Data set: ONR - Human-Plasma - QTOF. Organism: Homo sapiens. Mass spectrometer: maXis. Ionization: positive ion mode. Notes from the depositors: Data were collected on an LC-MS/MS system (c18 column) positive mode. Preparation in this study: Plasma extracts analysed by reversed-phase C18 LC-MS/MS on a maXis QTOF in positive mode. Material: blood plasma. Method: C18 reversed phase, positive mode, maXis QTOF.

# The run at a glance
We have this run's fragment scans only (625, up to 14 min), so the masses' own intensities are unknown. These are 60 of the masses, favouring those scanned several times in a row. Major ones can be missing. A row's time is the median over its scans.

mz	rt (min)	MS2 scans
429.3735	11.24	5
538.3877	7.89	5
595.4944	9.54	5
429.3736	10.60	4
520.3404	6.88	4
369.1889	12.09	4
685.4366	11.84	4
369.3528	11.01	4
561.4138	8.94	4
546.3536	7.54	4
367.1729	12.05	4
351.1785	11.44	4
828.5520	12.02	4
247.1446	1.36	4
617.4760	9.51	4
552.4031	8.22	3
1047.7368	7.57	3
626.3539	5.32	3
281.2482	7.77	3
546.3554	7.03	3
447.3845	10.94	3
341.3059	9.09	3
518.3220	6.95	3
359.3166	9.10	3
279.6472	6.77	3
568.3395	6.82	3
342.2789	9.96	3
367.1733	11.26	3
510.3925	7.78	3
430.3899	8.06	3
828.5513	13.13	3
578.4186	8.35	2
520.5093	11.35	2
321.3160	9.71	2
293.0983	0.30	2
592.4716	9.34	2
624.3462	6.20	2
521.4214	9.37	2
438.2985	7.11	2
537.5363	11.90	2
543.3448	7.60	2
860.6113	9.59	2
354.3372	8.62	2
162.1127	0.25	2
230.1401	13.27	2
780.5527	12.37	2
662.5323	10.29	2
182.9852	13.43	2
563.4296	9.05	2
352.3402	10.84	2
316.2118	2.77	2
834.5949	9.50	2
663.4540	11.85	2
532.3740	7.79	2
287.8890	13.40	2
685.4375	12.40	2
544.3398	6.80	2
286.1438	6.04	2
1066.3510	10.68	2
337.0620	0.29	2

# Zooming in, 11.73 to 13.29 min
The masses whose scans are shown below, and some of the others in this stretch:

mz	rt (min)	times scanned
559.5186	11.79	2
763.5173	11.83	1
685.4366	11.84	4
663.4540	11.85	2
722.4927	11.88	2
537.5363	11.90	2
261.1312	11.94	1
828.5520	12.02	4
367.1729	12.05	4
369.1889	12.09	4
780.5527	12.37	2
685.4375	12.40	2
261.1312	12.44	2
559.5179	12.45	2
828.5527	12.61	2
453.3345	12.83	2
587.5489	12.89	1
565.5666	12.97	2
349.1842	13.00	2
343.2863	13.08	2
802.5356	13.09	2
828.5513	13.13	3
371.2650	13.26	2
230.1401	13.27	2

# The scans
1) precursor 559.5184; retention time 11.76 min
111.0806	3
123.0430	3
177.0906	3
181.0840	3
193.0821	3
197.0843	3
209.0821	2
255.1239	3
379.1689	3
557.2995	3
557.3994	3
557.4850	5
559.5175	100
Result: Ion formula probably C34H68N2NaO2+. This ion alone may not settle the call.

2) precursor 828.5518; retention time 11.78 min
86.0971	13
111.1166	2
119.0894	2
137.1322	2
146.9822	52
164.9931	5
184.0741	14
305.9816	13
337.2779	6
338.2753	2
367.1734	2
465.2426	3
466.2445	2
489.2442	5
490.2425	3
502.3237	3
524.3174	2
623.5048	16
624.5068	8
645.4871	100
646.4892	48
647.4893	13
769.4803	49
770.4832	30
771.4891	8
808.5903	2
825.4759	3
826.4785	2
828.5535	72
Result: Ion formula C46H80NNaO8P+; adduct and structure open. Estimated probability 0.98.
Peak formulas, by exact mass: 86.0971 C5H12N+; 146.9822 C2H5NaO4P+; 164.9931 C2H7NaO5P+; 769.4803 C43H71NaO8P+ (C3H9N lost); 828.5535 C46H80NNaO8P+ (precursor)

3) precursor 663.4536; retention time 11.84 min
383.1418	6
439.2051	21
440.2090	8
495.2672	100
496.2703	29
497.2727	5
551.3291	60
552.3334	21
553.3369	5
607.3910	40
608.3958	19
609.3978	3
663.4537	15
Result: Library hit: Tris(2,4-di-tert-butylphenyl)phosphate; C42H63O4P; [M+H]+; CC(C)(C)c1ccc(OP(=O)(Oc2ccc(C(C)(C)C)cc2C(C)(C)C)Oc2ccc(C(C)(C)C)cc2C(C)(C)C)c(C(C)(C)C)c1.
Peak formulas, by exact mass: 383.1418 C22H24O4P+; 439.2051 C26H32O4P+; 495.2672 C30H40O4P+; 551.3291 C34H48O4P+; 607.3910 C38H56O4P+ (C4H8 lost); 663.4537 C42H64O4P+ (precursor)

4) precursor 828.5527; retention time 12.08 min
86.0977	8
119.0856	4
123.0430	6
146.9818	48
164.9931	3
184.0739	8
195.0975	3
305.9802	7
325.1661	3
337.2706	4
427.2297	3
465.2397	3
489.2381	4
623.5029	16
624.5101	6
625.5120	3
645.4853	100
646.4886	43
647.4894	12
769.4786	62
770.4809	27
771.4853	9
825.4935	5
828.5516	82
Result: Ion formula C46H80NNaO8P+; adduct and structure open. Estimated probability 0.98. Class: Glycerophospholipids.
Peak formulas, by exact mass: 86.0977 C5H12N+; 123.0430 C5H8NaO2+; 146.9818 C2H5NaO4P+; 489.2381 C25H39NaO6P+; 624.5101 C35H72NNaO4P+; 769.4786 C43H71NaO8P+ (C3H9N lost); 828.5516 C46H80NNaO8P+ (precursor)

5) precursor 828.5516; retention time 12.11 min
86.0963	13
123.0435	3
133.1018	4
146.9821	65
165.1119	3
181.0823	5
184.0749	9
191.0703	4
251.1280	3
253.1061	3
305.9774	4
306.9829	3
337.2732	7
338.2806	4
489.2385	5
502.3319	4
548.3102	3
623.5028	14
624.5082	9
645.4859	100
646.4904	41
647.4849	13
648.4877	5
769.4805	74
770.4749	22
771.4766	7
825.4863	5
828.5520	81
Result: Ion C46H80NNaO8P+, likely [M+Na]+ of C46H80NO8P; structure open. Estimated probability 0.93. Class: Glycerophospholipids.
Peak formulas, by exact mass: 86.0963 C5H12N+; 146.9821 C2H5NaO4P+; 191.0703 C11H11O3+; 337.2732 C19H38NaO3+; 489.2385 C25H39NaO6P+; 769.4805 C43H71NaO8P+ (C3H9N lost); 770.4749 C42H70NNaO8P+ (C4H10 lost); 828.5520 C46H80NNaO8P+ (precursor)

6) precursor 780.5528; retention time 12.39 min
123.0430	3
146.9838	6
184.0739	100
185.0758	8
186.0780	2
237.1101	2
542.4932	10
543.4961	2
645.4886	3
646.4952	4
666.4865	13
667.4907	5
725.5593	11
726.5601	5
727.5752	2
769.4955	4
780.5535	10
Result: Likely the lipid PC 36:5 (C44H78NO8P, [M+H]+). Estimated probability 0.83.
Peak formulas, by exact mass: 146.9838 C4H4O4P+; 542.4932 C36H64NO2+; 666.4865 C38H69NO6P+; 780.5535 C44H79NO8P+ (precursor)

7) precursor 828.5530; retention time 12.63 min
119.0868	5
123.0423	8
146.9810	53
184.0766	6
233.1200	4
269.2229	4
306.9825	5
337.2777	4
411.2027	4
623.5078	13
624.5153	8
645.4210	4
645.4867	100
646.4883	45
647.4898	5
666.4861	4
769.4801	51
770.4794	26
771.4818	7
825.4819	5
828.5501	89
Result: Ion formula C46H80NNaO8P+; adduct and structure open. Estimated probability 0.98. Class: Glycerophospholipids.
Peak formulas, by exact mass: 119.0868 C9H11+; 123.0423 C5H8NaO2+; 769.4801 C43H71NaO8P+ (C3H9N lost); 828.5501 C46H80NNaO8P+ (precursor)

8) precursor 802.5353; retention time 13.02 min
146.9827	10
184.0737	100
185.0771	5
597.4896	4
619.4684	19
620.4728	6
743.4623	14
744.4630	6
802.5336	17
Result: Ion formula C44H78NNaO8P+; adduct and structure open. Estimated probability 0.94. Class: Glycerophospholipids.
Peak formulas, by exact mass: 146.9827 C2H5NaO4P+; 619.4684 C32H69NaO7P+; 743.4623 C41H69NaO8P+ (C3H9N lost); 802.5336 C44H78NNaO8P+ (precursor)

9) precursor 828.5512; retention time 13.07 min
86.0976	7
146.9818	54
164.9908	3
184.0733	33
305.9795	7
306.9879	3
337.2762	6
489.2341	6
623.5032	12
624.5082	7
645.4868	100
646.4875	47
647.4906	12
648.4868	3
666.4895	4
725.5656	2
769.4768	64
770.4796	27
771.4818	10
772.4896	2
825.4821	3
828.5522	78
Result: Ion formula C46H80NNaO8P+; adduct and structure open. Estimated probability 0.98.
Peak formulas, by exact mass: 86.0976 C5H12N+; 146.9818 C2H5NaO4P+; 305.9795 C10H6NNaO7P+; 828.5522 C46H80NNaO8P+ (precursor)

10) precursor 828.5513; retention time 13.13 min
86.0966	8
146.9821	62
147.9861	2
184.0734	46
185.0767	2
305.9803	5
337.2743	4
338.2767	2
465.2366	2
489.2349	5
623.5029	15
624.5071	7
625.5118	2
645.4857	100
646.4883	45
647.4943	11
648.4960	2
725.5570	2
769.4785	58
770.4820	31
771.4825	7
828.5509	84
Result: Ion formula C46H80NNaO8P+; adduct and structure open. Estimated probability 0.98. Class: Glycerophospholipids.
Peak formulas, by exact mass: 86.0966 C5H12N+; 146.9821 C2H5NaO4P+; 337.2743 C21H37O3+; 769.4785 C43H71NaO8P+ (C3H9N lost); 828.5509 C46H80NNaO8P+ (precursor)

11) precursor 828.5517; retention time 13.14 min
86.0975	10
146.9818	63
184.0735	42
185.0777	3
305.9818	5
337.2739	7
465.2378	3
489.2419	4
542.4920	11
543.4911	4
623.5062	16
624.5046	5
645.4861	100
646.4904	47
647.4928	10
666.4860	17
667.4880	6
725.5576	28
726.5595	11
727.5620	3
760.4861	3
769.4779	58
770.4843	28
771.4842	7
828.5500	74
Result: Ion formula C46H80NNaO8P+; adduct and structure open. Estimated probability 0.98.
Peak formulas, by exact mass: 86.0975 C5H12N+; 146.9818 C2H5NaO4P+; 337.2739 C21H37O3+; 542.4920 C34H65NNaO2+; 623.5062 C41H67O4+; 769.4779 C43H71NaO8P+ (C3H9N lost); 828.5500 C46H80NNaO8P+ (precursor)

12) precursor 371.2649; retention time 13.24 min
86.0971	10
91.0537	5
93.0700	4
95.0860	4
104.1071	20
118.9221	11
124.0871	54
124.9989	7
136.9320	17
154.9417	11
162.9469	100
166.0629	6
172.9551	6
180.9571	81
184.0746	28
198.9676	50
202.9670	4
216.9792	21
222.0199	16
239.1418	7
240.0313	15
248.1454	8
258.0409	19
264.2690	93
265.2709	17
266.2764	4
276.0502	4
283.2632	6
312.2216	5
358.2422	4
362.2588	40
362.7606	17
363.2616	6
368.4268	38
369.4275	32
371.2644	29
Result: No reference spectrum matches. Formula: undetermined. By mass alone: 124.0871 C6H10N3+, 104.1071 C5H14NO+, 86.0971 C5H12N+.

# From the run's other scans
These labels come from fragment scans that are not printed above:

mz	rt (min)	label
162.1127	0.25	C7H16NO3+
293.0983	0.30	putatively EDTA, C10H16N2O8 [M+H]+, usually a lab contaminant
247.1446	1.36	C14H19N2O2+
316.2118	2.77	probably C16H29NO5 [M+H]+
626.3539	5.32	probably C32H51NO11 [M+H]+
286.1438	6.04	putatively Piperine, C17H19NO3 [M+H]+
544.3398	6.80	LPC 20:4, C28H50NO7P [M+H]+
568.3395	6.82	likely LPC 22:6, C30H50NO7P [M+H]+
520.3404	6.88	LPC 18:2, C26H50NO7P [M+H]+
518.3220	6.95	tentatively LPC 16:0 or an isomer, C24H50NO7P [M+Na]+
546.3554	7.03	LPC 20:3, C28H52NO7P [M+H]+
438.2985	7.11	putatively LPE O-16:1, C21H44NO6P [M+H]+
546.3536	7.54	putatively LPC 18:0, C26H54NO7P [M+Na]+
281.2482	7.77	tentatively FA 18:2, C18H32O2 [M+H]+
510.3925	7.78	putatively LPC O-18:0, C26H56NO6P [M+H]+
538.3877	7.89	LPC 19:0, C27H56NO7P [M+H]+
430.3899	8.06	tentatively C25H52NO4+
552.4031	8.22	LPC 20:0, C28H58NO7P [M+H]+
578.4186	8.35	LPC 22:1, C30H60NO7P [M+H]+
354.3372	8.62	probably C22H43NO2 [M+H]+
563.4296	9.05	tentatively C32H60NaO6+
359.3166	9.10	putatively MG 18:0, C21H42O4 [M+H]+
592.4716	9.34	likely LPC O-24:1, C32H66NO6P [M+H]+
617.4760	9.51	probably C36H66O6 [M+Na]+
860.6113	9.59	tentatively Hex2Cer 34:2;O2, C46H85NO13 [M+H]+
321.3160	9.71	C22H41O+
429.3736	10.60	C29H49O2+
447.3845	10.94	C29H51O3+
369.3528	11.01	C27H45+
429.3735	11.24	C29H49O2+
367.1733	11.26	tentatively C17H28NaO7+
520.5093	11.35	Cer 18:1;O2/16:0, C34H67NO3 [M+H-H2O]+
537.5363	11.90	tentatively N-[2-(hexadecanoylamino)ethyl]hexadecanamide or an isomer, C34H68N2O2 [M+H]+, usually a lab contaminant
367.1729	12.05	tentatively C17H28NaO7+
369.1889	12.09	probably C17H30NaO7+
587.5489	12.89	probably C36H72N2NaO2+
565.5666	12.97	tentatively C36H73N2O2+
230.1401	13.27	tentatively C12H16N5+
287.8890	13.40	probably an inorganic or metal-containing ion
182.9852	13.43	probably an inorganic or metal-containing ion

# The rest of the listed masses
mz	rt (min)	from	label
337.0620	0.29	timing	probably [M+2Na-H]+ of the molecule that gives 293.0983 (putatively EDTA), usually a lab contaminant
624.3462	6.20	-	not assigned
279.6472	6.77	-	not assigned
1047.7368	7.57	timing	probably [2M+H]+ of the molecule that gives 546.3536 (putatively LPC 18:0)
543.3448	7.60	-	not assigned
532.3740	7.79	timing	probably [M+Na]+ of the molecule that gives 510.3925 (putatively LPC O-18:0)
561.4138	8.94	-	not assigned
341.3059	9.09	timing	probably [M+H-H2O]+ of the molecule that gives 359.3166 (putatively MG 18:0)
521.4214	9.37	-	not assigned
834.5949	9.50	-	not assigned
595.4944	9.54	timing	probably [M+H]+ of the molecule that gives 617.4760 (C36H66O6)
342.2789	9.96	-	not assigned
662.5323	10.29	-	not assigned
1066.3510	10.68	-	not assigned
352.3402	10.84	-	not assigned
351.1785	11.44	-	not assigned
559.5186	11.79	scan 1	tentatively C34H68N2NaO2+
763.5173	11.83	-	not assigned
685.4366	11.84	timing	probably [M+Na]+ of the molecule that gives 663.4540 (putatively Tris(2,4-di-tert-butylphenyl)phosphate), usually a lab contaminant
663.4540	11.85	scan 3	putatively Tris(2,4-di-tert-butylphenyl)phosphate, C42H63O4P [M+H]+, usually a lab contaminant
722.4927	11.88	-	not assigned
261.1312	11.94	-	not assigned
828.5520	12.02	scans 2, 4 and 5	probably C46H80NO8P [M+Na]+
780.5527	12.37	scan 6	likely PC 36:5, C44H78NO8P [M+H]+
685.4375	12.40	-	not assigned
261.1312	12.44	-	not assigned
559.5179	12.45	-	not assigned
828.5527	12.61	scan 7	C46H80NNaO8P+
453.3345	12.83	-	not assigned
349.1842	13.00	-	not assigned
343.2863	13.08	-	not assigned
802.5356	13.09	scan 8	C44H78NNaO8P+
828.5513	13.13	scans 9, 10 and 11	C46H80NNaO8P+
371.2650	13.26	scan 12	not assigned

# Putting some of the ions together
- At 0.30 min, 2 masses probably come from one molecule, putatively EDTA (C10H16N2O8), usually a lab contaminant: 293.0983 [M+H]+ and 337.0620 [M+2Na-H]+.
- At 7.54 min, 2 masses probably come from one molecule, putatively LPC 18:0 (C26H54NO7P): 546.3536 [M+Na]+ and 1047.7368 [2M+H]+.
- At 7.78 min, 2 masses probably come from one molecule, putatively LPC O-18:0 (C26H56NO6P): 510.3925 [M+H]+ and 532.3740 [M+Na]+.
- At 9.10 min, 2 masses probably come from one molecule, putatively MG 18:0 (C21H42O4): 359.3166 [M+H]+ and 341.3059 [M+H-H2O]+.
- At 9.51 min, 2 masses probably come from one molecule, C36H66O6: 617.4760 [M+Na]+ and 595.4944 [M+H]+.
- At 11.85 min, 2 masses probably come from one molecule, putatively Tris(2,4-di-tert-butylphenyl)phosphate (C42H63O4P), usually a lab contaminant: 663.4540 [M+H]+ and 685.4366 [M+Na]+.